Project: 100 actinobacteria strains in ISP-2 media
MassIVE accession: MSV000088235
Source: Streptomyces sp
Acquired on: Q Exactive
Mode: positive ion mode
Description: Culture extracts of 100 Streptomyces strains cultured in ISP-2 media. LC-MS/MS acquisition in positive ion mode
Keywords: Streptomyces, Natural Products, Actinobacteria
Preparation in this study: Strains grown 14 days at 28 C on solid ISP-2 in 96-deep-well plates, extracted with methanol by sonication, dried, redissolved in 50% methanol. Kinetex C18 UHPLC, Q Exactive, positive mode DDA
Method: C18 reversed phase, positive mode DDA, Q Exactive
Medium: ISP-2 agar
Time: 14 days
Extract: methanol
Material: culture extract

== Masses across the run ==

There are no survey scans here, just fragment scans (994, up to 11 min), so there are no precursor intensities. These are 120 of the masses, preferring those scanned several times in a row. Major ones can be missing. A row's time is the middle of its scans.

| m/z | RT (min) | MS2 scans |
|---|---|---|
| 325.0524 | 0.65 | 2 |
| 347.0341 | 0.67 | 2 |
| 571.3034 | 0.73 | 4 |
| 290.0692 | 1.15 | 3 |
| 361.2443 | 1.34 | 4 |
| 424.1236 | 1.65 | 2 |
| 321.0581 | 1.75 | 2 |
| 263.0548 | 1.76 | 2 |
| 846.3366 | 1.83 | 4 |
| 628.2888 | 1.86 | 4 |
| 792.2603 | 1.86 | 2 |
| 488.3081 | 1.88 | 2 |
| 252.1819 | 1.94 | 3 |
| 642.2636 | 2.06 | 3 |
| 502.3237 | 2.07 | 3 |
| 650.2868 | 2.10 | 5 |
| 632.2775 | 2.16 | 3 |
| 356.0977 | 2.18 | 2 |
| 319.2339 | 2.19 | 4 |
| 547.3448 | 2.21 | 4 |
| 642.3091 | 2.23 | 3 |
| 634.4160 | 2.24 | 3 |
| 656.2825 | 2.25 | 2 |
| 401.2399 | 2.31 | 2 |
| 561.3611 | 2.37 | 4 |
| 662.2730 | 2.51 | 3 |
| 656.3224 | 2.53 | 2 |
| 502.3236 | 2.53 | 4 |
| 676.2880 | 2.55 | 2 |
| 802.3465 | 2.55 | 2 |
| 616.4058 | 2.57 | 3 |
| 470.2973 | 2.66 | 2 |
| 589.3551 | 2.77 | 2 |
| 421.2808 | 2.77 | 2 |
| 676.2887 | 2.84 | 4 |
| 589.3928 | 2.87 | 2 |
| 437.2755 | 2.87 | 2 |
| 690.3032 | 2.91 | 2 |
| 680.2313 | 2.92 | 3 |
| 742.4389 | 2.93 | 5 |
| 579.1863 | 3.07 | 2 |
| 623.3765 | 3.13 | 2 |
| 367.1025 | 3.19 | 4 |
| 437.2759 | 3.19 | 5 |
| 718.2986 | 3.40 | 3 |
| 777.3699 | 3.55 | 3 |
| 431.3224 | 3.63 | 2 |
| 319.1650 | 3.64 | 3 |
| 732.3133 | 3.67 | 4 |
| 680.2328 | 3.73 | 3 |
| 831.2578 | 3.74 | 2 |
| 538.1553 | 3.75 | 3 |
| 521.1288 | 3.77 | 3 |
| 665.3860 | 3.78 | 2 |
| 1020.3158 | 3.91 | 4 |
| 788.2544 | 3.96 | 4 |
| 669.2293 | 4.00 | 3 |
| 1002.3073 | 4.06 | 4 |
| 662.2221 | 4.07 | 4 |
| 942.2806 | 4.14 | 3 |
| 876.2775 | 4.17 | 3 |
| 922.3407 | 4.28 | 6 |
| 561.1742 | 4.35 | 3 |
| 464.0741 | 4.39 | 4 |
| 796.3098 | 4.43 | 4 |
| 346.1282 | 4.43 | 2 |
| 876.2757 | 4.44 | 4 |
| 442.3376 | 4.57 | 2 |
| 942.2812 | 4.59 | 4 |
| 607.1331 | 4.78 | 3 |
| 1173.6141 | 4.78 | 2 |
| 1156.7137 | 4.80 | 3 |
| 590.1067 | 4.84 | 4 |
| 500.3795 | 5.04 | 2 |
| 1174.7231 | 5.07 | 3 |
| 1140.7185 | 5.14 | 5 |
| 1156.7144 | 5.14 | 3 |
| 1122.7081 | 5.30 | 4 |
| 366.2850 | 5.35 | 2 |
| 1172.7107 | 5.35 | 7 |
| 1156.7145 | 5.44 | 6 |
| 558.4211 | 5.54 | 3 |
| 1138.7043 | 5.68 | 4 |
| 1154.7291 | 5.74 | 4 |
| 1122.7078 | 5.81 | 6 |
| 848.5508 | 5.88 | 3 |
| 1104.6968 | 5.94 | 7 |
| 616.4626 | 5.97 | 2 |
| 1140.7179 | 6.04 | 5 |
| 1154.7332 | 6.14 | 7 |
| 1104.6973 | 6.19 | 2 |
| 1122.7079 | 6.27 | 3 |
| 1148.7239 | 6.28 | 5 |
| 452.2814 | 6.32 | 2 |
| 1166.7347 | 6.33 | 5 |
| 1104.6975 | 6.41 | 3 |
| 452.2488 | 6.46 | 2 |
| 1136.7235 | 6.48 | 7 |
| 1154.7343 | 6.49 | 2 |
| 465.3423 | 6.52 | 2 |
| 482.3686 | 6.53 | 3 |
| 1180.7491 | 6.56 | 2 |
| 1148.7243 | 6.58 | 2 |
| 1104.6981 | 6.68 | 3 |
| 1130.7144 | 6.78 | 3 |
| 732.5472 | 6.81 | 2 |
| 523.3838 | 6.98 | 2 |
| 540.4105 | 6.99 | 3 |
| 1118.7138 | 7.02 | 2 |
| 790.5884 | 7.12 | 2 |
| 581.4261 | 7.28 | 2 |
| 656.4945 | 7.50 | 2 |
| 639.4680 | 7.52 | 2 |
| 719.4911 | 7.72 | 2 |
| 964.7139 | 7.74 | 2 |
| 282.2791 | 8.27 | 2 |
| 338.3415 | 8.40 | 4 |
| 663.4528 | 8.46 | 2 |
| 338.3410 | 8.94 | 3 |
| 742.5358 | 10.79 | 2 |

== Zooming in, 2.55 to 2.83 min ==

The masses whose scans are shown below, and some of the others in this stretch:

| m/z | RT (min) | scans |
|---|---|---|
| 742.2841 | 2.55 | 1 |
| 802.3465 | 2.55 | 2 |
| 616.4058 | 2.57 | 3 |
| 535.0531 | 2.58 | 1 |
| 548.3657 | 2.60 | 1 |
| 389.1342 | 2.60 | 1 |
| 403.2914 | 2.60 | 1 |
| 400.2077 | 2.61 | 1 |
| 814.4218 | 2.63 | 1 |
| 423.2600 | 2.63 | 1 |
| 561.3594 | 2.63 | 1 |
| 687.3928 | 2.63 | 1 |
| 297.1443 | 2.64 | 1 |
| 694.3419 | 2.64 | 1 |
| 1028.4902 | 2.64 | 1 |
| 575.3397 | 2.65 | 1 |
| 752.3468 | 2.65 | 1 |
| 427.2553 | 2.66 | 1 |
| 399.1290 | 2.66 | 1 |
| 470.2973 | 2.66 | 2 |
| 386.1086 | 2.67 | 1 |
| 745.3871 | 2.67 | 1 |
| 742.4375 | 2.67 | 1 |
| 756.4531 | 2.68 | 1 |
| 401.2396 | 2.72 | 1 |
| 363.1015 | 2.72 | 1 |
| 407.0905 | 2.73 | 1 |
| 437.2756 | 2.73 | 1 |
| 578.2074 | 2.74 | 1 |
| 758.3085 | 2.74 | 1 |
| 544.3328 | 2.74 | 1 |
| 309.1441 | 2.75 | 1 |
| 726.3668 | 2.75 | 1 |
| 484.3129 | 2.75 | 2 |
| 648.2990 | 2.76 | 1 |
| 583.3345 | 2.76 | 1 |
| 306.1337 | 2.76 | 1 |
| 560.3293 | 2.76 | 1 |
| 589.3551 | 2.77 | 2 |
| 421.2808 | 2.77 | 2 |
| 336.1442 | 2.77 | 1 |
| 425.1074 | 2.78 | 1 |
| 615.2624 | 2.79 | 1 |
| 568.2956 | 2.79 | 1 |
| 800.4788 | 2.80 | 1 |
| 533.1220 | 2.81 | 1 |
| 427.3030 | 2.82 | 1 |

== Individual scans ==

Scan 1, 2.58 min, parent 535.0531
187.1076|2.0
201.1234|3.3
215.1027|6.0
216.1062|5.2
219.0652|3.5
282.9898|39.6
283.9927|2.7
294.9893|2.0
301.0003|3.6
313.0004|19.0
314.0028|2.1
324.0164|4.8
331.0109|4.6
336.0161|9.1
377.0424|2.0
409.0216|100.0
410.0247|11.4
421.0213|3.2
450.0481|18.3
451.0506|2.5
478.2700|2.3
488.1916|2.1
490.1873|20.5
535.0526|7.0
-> Ranked ion formulas (unconfirmed): C17H20N4O12PS+ 0.21.

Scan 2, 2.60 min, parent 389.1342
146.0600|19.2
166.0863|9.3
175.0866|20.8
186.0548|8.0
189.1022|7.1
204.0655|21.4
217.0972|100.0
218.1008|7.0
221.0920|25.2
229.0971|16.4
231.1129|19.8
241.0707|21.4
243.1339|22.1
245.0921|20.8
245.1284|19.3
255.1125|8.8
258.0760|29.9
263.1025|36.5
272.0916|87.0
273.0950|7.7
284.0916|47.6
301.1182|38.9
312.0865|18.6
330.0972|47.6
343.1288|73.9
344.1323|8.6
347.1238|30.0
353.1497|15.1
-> Likely formula C19H20N2O7 ([M+H]+, ion C19H21N2O7+). Estimated probability 0.94.
Peak formulas, by exact mass:
- 347.1238 C17H19N2O6+
- 343.1288 C18H19N2O5+
- 330.0972 C17H16NO6+
- 312.0865 C17H14NO5+
- 301.1182 C16H17N2O4+
- 284.0916 C16H14NO4+
- 272.0916 C15H14NO4+
- 263.1025 C13H15N2O4+
- 258.0760 C14H12NO4+
- 255.1125 C15H15N2O2+
- 245.1284 C14H17N2O2+
- 245.0921 C13H13N2O3+
- 241.0707 C11H13O6+
- 231.1129 C13H15N2O2+
- 229.0971 C13H13N2O2+
- 221.0920 C11H13N2O3+
- 217.0972 C12H13N2O2+
- 204.0655 C11H10NO3+
- 189.1022 C11H13N2O+
- 186.0548 C11H8NO2+
- 175.0866 C10H11N2O+
- 166.0863 C9H12NO2+
- 146.0600 C9H8NO+

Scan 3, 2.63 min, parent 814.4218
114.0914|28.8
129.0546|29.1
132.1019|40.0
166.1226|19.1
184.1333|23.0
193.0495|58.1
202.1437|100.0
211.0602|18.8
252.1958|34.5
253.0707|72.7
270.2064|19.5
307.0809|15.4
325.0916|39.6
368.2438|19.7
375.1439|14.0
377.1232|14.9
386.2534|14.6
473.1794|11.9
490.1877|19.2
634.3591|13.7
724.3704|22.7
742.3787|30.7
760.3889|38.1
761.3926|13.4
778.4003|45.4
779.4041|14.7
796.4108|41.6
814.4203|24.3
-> Best ion formula, uncertain: C40H64NO16+. Estimated probability 0.54.
Peak formulas, by exact mass:
- 814.4203 C40H64NO16+ (precursor)
- 796.4108 C40H62NO15+
- 778.4003 C40H60NO14+
- 760.3889 C40H58NO13+
- 742.3787 C40H56NO12+
- 724.3704 C40H54NO11+
- 634.3591 C34H52NO10+
- 386.2534 C20H36NO6+
- 377.1232 C19H21O8+
- 375.1439 C20H23O7+
- 368.2438 C20H34NO5+
- 325.0916 C15H17O8+
- 307.0809 C15H15O7+
- 270.2064 C15H28NO3+
- 253.0707 C12H13O6+
- 252.1958 C15H26NO2+
- 211.0602 C10H11O5+
- 202.1437 C10H20NO3+
- 193.0495 C10H9O4+
- 184.1333 C10H18NO2+
- 166.1226 C10H16NO+
- 132.1019 C6H14NO2+
- 129.0546 C6H9O3+
- 114.0914 C6H12NO+

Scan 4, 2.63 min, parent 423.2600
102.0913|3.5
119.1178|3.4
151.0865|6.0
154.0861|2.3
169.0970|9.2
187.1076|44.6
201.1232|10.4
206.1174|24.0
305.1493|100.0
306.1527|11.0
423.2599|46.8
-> By mass alone: 151.0865 C8H11N2O+. Ranked ion formulas (unconfirmed): C21H35N4O5+ 0.32.

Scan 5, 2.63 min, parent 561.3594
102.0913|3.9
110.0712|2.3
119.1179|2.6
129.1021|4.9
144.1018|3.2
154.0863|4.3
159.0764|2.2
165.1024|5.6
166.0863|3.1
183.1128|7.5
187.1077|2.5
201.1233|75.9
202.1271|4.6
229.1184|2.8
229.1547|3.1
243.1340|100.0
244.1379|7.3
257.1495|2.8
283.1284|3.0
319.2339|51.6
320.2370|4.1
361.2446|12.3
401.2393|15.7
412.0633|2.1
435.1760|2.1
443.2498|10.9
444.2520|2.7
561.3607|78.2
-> C25H48N6O8, seen as [M+H]+. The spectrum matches deferoxamine, CC(=O)N(O)CCCCCNC(=O)CCC(=O)N(O)CCCCCNC(=O)CCC(=O)N(O)CCCCCN (MSI level 2).
Peak formulas, by exact mass:
- 561.3607 C25H49N6O8+ (precursor)
- 443.2498 C20H35N4O7+
- 401.2393 C18H33N4O6+
- 361.2446 C16H33N4O5+
- 319.2339 C14H31N4O4+ (piece *N(O)CCCCCNC(=O)CCC(=O)N(O)CCCCCN)
- 283.1284 C13H19N2O5+
- 243.1340 C11H19N2O4+ (piece *C(=O)CCC(=O)NCCCCCN(O)C(C)=O)
- 201.1233 C9H17N2O3+
- 183.1128 C9H15N2O2+
- 166.0863 C9H12NO2+
- 165.1024 C9H13N2O+
- 154.0863 C8H12NO2+
- 144.1018 C7H14NO2+ (piece *CCCCCN(O)C(C)=O)
- 119.1179 C5H15N2O+ (piece *N(O)CCCCCN)
- 102.0913 C5H12NO+

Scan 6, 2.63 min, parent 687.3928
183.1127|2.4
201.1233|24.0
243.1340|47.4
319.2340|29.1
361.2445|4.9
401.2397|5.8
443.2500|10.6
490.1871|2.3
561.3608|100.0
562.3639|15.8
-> No confident match or formula.

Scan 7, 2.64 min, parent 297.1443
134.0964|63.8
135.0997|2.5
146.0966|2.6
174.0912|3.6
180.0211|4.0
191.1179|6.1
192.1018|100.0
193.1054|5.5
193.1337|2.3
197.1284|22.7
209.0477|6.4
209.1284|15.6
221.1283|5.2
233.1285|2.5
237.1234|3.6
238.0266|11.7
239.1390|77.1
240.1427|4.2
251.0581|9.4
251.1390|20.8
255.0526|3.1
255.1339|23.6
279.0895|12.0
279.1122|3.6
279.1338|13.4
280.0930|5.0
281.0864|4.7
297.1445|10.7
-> Likely formula C14H20N2O5 ([M+H]+, ion C14H21N2O5+). Estimated probability 0.97. Likely class: Carboxylic acids and derivatives.
Candidates for C14H20N2O5 [M+H]+, with the chance of each:
- 0.11 CC(=O)NC(CCCCn1cccc1C(=O)CO)C(=O)O (in silico)
- 0.03 CC(=O)NC(CCCCn1c(C=O)ccc1CO)C(=O)O (in silico)
- 0.86 none of these
Peak formulas, by exact mass:
- 297.1445 C14H21N2O5+ (precursor)
- 279.1338 C14H19N2O4+
- 255.1339 C12H19N2O4+
- 251.1390 C13H19N2O3+
- 239.1390 C12H19N2O3+
- 221.1283 C12H17N2O2+
- 209.1284 C11H17N2O2+
- 197.1284 C10H17N2O2+
- 192.1018 C11H14NO2+
- 191.1179 C11H15N2O+
- 134.0964 C9H12N+

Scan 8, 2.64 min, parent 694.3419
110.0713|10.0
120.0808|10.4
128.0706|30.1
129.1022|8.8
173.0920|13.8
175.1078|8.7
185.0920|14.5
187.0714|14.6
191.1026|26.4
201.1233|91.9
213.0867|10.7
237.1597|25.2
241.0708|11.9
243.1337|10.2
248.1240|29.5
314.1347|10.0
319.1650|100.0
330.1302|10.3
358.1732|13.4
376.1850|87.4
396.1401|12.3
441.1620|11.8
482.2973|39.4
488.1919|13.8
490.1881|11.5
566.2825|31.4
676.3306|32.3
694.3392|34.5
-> C37H46F2N5O6+ fits the precursor's mass; [M+H]+ of C37H45F2N5O6. Structure not assigned.
Peak formulas, by exact mass:
- 694.3392 C37H46F2N5O6+ (precursor)
- 676.3306 C37H44F2N5O5+
- 243.1337 C11H19N2O4+
- 213.0867 C9H13N2O4+
- 201.1233 C9H17N2O3+
- 191.1026 C7H15N2O4+
- 187.0714 C7H11N2O4+
- 185.0920 C8H13N2O3+
- 175.1078 C7H15N2O3+
- 173.0920 C7H13N2O3+
- 129.1022 C6H13N2O+
- 128.0706 C6H10NO2+
- 120.0808 C8H10N+
- 110.0713 C5H8N3+

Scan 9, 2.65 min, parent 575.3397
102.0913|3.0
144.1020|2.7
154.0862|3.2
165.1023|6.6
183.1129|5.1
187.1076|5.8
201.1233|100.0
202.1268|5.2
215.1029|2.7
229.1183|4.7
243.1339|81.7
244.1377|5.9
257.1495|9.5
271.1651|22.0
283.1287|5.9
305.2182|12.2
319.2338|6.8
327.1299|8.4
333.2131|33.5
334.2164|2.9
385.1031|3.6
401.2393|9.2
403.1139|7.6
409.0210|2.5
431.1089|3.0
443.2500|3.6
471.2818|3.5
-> Likely formula C25H46N6O9 ([M+H]+, ion C25H47N6O9+). Estimated probability 0.96.
Peak formulas, by exact mass:
- 401.2393 C18H33N4O6+
- 333.2131 C14H29N4O5+
- 327.1299 C13H19N4O6+
- 319.2338 C14H31N4O4+
- 305.2182 C13H29N4O4+
- 283.1287 C13H19N2O5+
- 271.1651 C13H23N2O4+
- 257.1495 C12H21N2O4+
- 243.1339 C11H19N2O4+
- 229.1183 C10H17N2O4+
- 201.1233 C9H17N2O3+
- 187.1076 C8H15N2O3+
- 183.1129 C9H15N2O2+
- 165.1023 C9H13N2O+

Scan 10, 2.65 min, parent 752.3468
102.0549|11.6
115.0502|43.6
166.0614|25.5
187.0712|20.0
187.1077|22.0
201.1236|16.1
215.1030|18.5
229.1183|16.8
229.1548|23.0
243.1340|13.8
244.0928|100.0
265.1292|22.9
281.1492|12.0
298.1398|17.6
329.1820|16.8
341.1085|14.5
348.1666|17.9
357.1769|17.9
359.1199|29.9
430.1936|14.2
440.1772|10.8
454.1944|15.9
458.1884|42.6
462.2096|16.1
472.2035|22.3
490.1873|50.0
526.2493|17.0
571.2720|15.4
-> Best ion formula, uncertain: C33H50N7O13+. Estimated probability 0.54.
Peak formulas, by exact mass:
- 571.2720 C24H39N6O10+
- 454.1944 C19H28N5O8+
- 281.1492 C14H21N2O4+
- 244.0928 C9H14N3O5+
- 243.1340 C11H19N2O4+
- 229.1548 C11H21N2O3+
- 229.1183 C10H17N2O4+
- 201.1236 C9H17N2O3+
- 187.1077 C8H15N2O3+
- 187.0712 C7H11N2O4+
- 166.0614 C7H8N3O2+
- 115.0502 C4H7N2O2+
- 102.0549 C4H8NO2+

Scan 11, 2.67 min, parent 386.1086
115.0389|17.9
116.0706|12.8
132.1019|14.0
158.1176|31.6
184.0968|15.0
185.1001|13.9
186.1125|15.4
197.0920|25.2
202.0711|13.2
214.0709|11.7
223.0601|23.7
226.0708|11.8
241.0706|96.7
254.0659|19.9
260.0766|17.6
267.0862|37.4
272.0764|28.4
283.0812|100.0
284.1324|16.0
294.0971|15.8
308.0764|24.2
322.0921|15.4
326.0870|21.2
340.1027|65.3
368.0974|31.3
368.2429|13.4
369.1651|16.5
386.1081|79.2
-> Best ion formula, uncertain: C16H20NO10+. Estimated probability 0.81.
Peak formulas, by exact mass:
- 386.1081 C16H20NO10+ (precursor)
- 368.0974 C16H18NO9+
- 340.1027 C15H18NO8+
- 326.0870 C14H16NO8+
- 322.0921 C15H16NO7+
- 308.0764 C14H14NO7+
- 294.0971 C14H16NO6+
- 283.0812 C13H15O7+
- 272.0764 C11H14NO7+
- 267.0862 C13H15O6+
- 260.0766 C10H14NO7+
- 254.0659 C11H12NO6+
- 241.0706 C11H13O6+
- 226.0708 C10H12NO5+
- 223.0601 C11H11O5+
- 214.0709 C9H12NO5+
- 202.0711 C8H12NO5+
- 186.1125 C9H16NO3+
- 184.0968 C9H14NO3+
- 158.1176 C8H16NO2+
- 132.1019 C6H14NO2+
- 116.0706 C5H10NO2+
- 115.0389 C5H7O3+

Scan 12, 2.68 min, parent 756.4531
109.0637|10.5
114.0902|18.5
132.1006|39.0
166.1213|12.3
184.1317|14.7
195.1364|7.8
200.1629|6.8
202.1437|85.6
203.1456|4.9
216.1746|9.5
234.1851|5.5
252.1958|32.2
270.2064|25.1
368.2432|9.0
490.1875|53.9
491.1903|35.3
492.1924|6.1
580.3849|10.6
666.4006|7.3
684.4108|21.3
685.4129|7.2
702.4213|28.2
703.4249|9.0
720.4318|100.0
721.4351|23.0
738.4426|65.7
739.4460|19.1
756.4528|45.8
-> Mass differences fit H2O to 738.4426, 2 H2O to 720.4318, 3 H2O to 702.4213.

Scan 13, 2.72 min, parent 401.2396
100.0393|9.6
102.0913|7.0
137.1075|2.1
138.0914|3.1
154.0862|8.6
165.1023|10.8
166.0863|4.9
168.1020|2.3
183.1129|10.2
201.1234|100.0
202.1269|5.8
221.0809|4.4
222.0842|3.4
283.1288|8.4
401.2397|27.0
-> Tentative: Bisucaberin (C18H32N4O6, [M+H]+), O=C1CCC(=O)N(O)CCCCCNC(=O)CCC(=O)N(O)CCCCCN1, or a close isomer.
Peak formulas, by exact mass:
- 401.2397 C18H33N4O6+ (precursor)
- 283.1288 C13H19N2O5+
- 201.1234 C9H17N2O3+
- 183.1129 C9H15N2O2+
- 168.1020 C9H14NO2+
- 166.0863 C9H12NO2+
- 165.1023 C9H13N2O+
- 154.0862 C8H12NO2+
- 138.0914 C8H12NO+
- 137.1075 C8H13N2+
- 100.0393 C4H6NO2+

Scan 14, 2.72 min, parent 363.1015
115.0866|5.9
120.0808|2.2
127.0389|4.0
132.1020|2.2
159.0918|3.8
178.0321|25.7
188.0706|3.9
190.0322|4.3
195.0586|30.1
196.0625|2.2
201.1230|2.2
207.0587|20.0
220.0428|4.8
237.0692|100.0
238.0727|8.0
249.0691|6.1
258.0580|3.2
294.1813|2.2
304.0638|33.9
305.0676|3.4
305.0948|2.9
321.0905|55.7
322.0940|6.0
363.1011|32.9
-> Mass differences fit C2H2O to 321.0905. By mass alone: 115.0866 C5H11N2O+. Ranked ion formulas (unconfirmed): C17H19N2O5S+ 0.46.

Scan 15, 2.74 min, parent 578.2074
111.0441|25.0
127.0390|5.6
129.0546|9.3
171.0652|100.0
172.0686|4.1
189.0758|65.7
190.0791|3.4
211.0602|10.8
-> Best ion formula, uncertain: C24H36NO15+. Estimated probability 0.68.
Candidates for C24H32O15 [M+NH4]+, with the chance of each:
- 0.38 CC(=O)OCC1OC=CC(OC(C)=O)C1OC1OC(COC(C)=O)C(OC(C)=O)C(OC(C)=O)C1OC(C)=O
- 0.05 CC(=O)OCC1OC(OCC2OC=CC(OC(C)=O)C2OC(C)=O)C(OC(C)=O)C(OC(C)=O)C1OC(C)=O
- 0.57 none of these
Peak formulas, by exact mass:
- 211.0602 C10H11O5+
- 189.0758 C8H13O5+
- 171.0652 C8H11O4+
- 129.0546 C6H9O3+
- 127.0390 C6H7O3+
- 111.0441 C6H7O2+

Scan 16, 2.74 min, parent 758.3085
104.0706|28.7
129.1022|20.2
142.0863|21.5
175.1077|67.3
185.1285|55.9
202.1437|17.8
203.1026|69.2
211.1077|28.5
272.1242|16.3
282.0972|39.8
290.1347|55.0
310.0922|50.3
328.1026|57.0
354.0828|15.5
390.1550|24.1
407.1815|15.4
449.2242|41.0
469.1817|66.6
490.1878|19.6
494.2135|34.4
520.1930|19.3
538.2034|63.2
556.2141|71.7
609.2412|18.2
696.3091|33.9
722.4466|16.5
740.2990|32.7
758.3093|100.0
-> Mass differences fit H2O to 740.2990. By mass alone: 142.0863 C7H12NO2+, 129.1022 C6H13N2O+, 104.0706 C4H10NO2+.

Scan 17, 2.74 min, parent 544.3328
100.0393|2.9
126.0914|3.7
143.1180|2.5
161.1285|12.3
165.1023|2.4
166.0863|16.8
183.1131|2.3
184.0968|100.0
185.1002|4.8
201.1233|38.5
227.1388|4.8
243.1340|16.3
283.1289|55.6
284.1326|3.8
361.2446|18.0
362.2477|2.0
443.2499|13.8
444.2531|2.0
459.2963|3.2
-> Likely formula C25H45N5O8 ([M+H]+, ion C25H46N5O8+). Estimated probability 0.99.
Peak formulas, by exact mass:
- 443.2499 C20H35N4O7+
- 361.2446 C16H33N4O5+
- 283.1289 C13H19N2O5+
- 243.1340 C11H19N2O4+
- 227.1388 C11H19N2O3+
- 201.1233 C9H17N2O3+
- 184.0968 C9H14NO3+
- 166.0863 C9H12NO2+
- 161.1285 C7H17N2O2+

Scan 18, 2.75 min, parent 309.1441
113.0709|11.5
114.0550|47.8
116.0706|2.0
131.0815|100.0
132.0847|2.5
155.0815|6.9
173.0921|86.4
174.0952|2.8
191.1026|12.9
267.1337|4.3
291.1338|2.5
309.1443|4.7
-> Likely formula C15H20N2O5 ([M+H]+, ion C15H21N2O5+). Estimated probability 0.75. Likely class: Carboxylic acids and derivatives.
Candidates for C15H20N2O5 [M+H]+, with the chance of each:
- 0.22 CC(=O)NC(CCCN(O)C(=O)Cc1ccccc1)C(=O)O (in silico)
- 0.78 none of these
Peak formulas, by exact mass:
- 309.1443 C15H21N2O5+ (precursor)
- 267.1337 C13H19N2O4+
- 191.1026 C7H15N2O4+
- 173.0921 C7H13N2O3+
- 155.0815 C7H11N2O2+
- 131.0815 C5H11N2O2+
- 114.0550 C5H8NO2+
- 113.0709 C5H9N2O+

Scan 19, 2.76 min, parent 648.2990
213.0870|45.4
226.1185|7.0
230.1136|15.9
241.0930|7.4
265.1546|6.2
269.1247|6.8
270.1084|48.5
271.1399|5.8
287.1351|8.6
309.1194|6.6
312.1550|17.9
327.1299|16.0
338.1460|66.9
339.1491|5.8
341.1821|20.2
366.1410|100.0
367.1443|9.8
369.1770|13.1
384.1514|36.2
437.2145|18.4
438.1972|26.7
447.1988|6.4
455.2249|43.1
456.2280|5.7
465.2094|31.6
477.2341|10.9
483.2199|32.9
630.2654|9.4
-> Likely formula C29H41N7O10 ([M+H]+, ion C29H42N7O10+). Estimated probability 0.90.
Peak formulas, by exact mass:
- 483.2199 C20H31N6O8+
- 477.2341 C23H33N4O7+
- 465.2094 C20H29N6O7+
- 455.2249 C19H31N6O7+
- 438.1972 C19H28N5O7+
- 384.1514 C15H22N5O7+
- 312.1550 C14H22N3O5+
- 270.1084 C11H16N3O5+
- 269.1247 C11H17N4O4+
- 265.1546 C14H21N2O3+
- 230.1136 C9H16N3O4+
- 226.1185 C10H16N3O3+
- 213.0870 C9H13N2O4+

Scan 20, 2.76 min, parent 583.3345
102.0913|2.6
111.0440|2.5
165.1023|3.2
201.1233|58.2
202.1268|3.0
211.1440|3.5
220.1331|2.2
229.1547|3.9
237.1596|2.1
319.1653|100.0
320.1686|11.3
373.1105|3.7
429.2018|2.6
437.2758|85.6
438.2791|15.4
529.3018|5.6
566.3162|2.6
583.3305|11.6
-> Mass differences fit C6H10O4 to 437.2758. Ranked ion formulas (unconfirmed): C28H47N4O9+ 0.13.

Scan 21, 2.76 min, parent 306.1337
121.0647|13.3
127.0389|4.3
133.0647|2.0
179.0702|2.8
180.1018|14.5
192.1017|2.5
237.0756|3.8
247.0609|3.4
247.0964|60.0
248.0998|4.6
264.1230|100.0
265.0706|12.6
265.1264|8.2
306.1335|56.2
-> Likely formula C16H19NO5 ([M+H]+, ion C16H20NO5+). Estimated probability 0.87.
Peak formulas, by exact mass:
- 306.1335 C16H20NO5+ (precursor)
- 264.1230 C14H18NO4+
- 247.0964 C14H15O4+
- 180.1018 C10H14NO2+
- 127.0389 C6H7O3+
- 121.0647 C8H9O+

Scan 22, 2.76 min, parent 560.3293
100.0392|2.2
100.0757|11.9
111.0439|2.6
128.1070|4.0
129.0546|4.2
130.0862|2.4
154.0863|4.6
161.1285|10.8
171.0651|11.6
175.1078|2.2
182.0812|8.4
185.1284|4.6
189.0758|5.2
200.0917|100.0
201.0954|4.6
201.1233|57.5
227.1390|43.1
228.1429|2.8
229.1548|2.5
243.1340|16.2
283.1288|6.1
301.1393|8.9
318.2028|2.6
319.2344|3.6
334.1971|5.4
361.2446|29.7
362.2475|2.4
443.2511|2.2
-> Likely formula C25H45N5O9 ([M+H]+, ion C25H46N5O9+). Estimated probability 0.95.
Candidates for C25H45N5O9 [M+H]+, with the chance of each:
- 0.05 CC(=O)NCCCCCN(O)C(=O)CCC(=O)NCCCCCN(O)C(=O)CCC(=O)NC(C(=O)O)C(C)C (in silico)
- 0.05 CC(=O)NCCCCCN(O)C(=O)CCC(=O)NCCCCCN(O)C(=O)CCC(=O)NCCCCC(=O)O (in silico)
- 0.04 CC(=O)N(O)CCCCCNC(=O)CCC(=O)N(O)CCCCCNC(=O)CCC(=O)N(O)CCCCC=O (in silico)
- 0.86 none of these
Peak formulas, by exact mass:
- 361.2446 C16H33N4O5+
- 334.1971 C14H28N3O6+
- 301.1393 C13H21N2O6+
- 283.1288 C13H19N2O5+
- 243.1340 C11H19N2O4+
- 227.1390 C11H19N2O3+
- 201.1233 C9H17N2O3+
- 200.0917 C9H14NO4+
- 189.0758 C8H13O5+
- 185.1284 C9H17N2O2+
- 182.0812 C9H12NO3+
- 171.0651 C8H11O4+
- 161.1285 C7H17N2O2+
- 154.0863 C8H12NO2+
- 129.0546 C6H9O3+
- 128.1070 C7H14NO+
- 100.0757 C5H10NO+

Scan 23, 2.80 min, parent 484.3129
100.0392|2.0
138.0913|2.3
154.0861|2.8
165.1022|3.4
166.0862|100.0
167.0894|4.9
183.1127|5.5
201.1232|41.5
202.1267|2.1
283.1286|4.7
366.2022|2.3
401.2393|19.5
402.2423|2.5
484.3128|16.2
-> Likely formula C23H41N5O6 ([M+H]+, ion C23H42N5O6+). Estimated probability 0.80.
Peak formulas, by exact mass:
- 484.3128 C23H42N5O6+ (precursor)
- 401.2393 C18H33N4O6+
- 283.1286 C13H19N2O5+
- 201.1232 C9H17N2O3+
- 183.1127 C9H15N2O2+
- 166.0862 C9H12NO2+

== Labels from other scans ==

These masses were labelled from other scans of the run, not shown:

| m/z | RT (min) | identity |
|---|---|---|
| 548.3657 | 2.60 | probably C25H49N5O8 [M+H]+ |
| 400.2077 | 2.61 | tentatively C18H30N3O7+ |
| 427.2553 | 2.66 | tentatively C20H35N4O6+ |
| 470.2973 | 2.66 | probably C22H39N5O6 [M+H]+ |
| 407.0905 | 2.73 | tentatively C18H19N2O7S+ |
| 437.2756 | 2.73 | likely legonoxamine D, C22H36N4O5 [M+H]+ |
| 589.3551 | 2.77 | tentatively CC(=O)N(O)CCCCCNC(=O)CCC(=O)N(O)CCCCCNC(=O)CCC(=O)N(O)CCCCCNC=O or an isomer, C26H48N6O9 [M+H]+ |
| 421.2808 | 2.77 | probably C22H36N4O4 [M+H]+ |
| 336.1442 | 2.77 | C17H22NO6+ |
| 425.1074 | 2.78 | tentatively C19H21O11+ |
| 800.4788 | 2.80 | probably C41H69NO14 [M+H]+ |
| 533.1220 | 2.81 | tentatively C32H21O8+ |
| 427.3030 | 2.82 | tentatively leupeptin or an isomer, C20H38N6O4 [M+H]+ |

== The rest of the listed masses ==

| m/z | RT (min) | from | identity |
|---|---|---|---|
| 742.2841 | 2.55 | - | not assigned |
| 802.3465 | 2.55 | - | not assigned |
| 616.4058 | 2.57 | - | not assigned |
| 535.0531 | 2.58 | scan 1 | not assigned |
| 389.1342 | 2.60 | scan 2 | probably C19H20N2O7 [M+H]+ |
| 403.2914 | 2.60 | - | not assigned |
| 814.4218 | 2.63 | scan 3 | tentatively C40H64NO16+ |
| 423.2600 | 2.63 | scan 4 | not assigned |
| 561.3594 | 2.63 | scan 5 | putatively deferoxamine, C25H48N6O8 [M+H]+ |
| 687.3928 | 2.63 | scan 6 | not assigned |
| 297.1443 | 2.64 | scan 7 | probably C14H20N2O5 [M+H]+ |
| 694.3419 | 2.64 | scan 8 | probably C37H45F2N5O6 [M+H]+ |
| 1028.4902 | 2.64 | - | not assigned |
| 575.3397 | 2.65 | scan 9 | probably C25H46N6O9 [M+H]+ |
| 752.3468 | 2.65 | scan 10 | tentatively C33H50N7O13+ |
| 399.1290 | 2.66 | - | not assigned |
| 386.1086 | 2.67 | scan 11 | tentatively C16H20NO10+ |
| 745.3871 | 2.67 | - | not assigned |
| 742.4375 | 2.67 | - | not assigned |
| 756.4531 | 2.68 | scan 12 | not assigned |
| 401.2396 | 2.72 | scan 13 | tentatively Bisucaberin or an isomer, C18H32N4O6 [M+H]+ |
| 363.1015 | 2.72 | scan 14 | not assigned |
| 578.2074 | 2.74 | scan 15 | tentatively C24H36NO15+ |
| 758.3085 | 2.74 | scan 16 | not assigned |
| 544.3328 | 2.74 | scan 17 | probably C25H45N5O8 [M+H]+ |
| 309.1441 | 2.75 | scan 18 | probably C15H20N2O5 [M+H]+ |
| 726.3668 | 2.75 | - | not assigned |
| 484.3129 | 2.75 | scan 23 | probably C23H41N5O6 [M+H]+ |
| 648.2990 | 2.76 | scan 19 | probably C29H41N7O10 [M+H]+ |
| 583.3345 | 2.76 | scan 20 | not assigned |
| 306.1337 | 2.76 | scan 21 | probably C16H19NO5 [M+H]+ |
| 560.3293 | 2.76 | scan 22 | probably C25H45N5O9 [M+H]+ |
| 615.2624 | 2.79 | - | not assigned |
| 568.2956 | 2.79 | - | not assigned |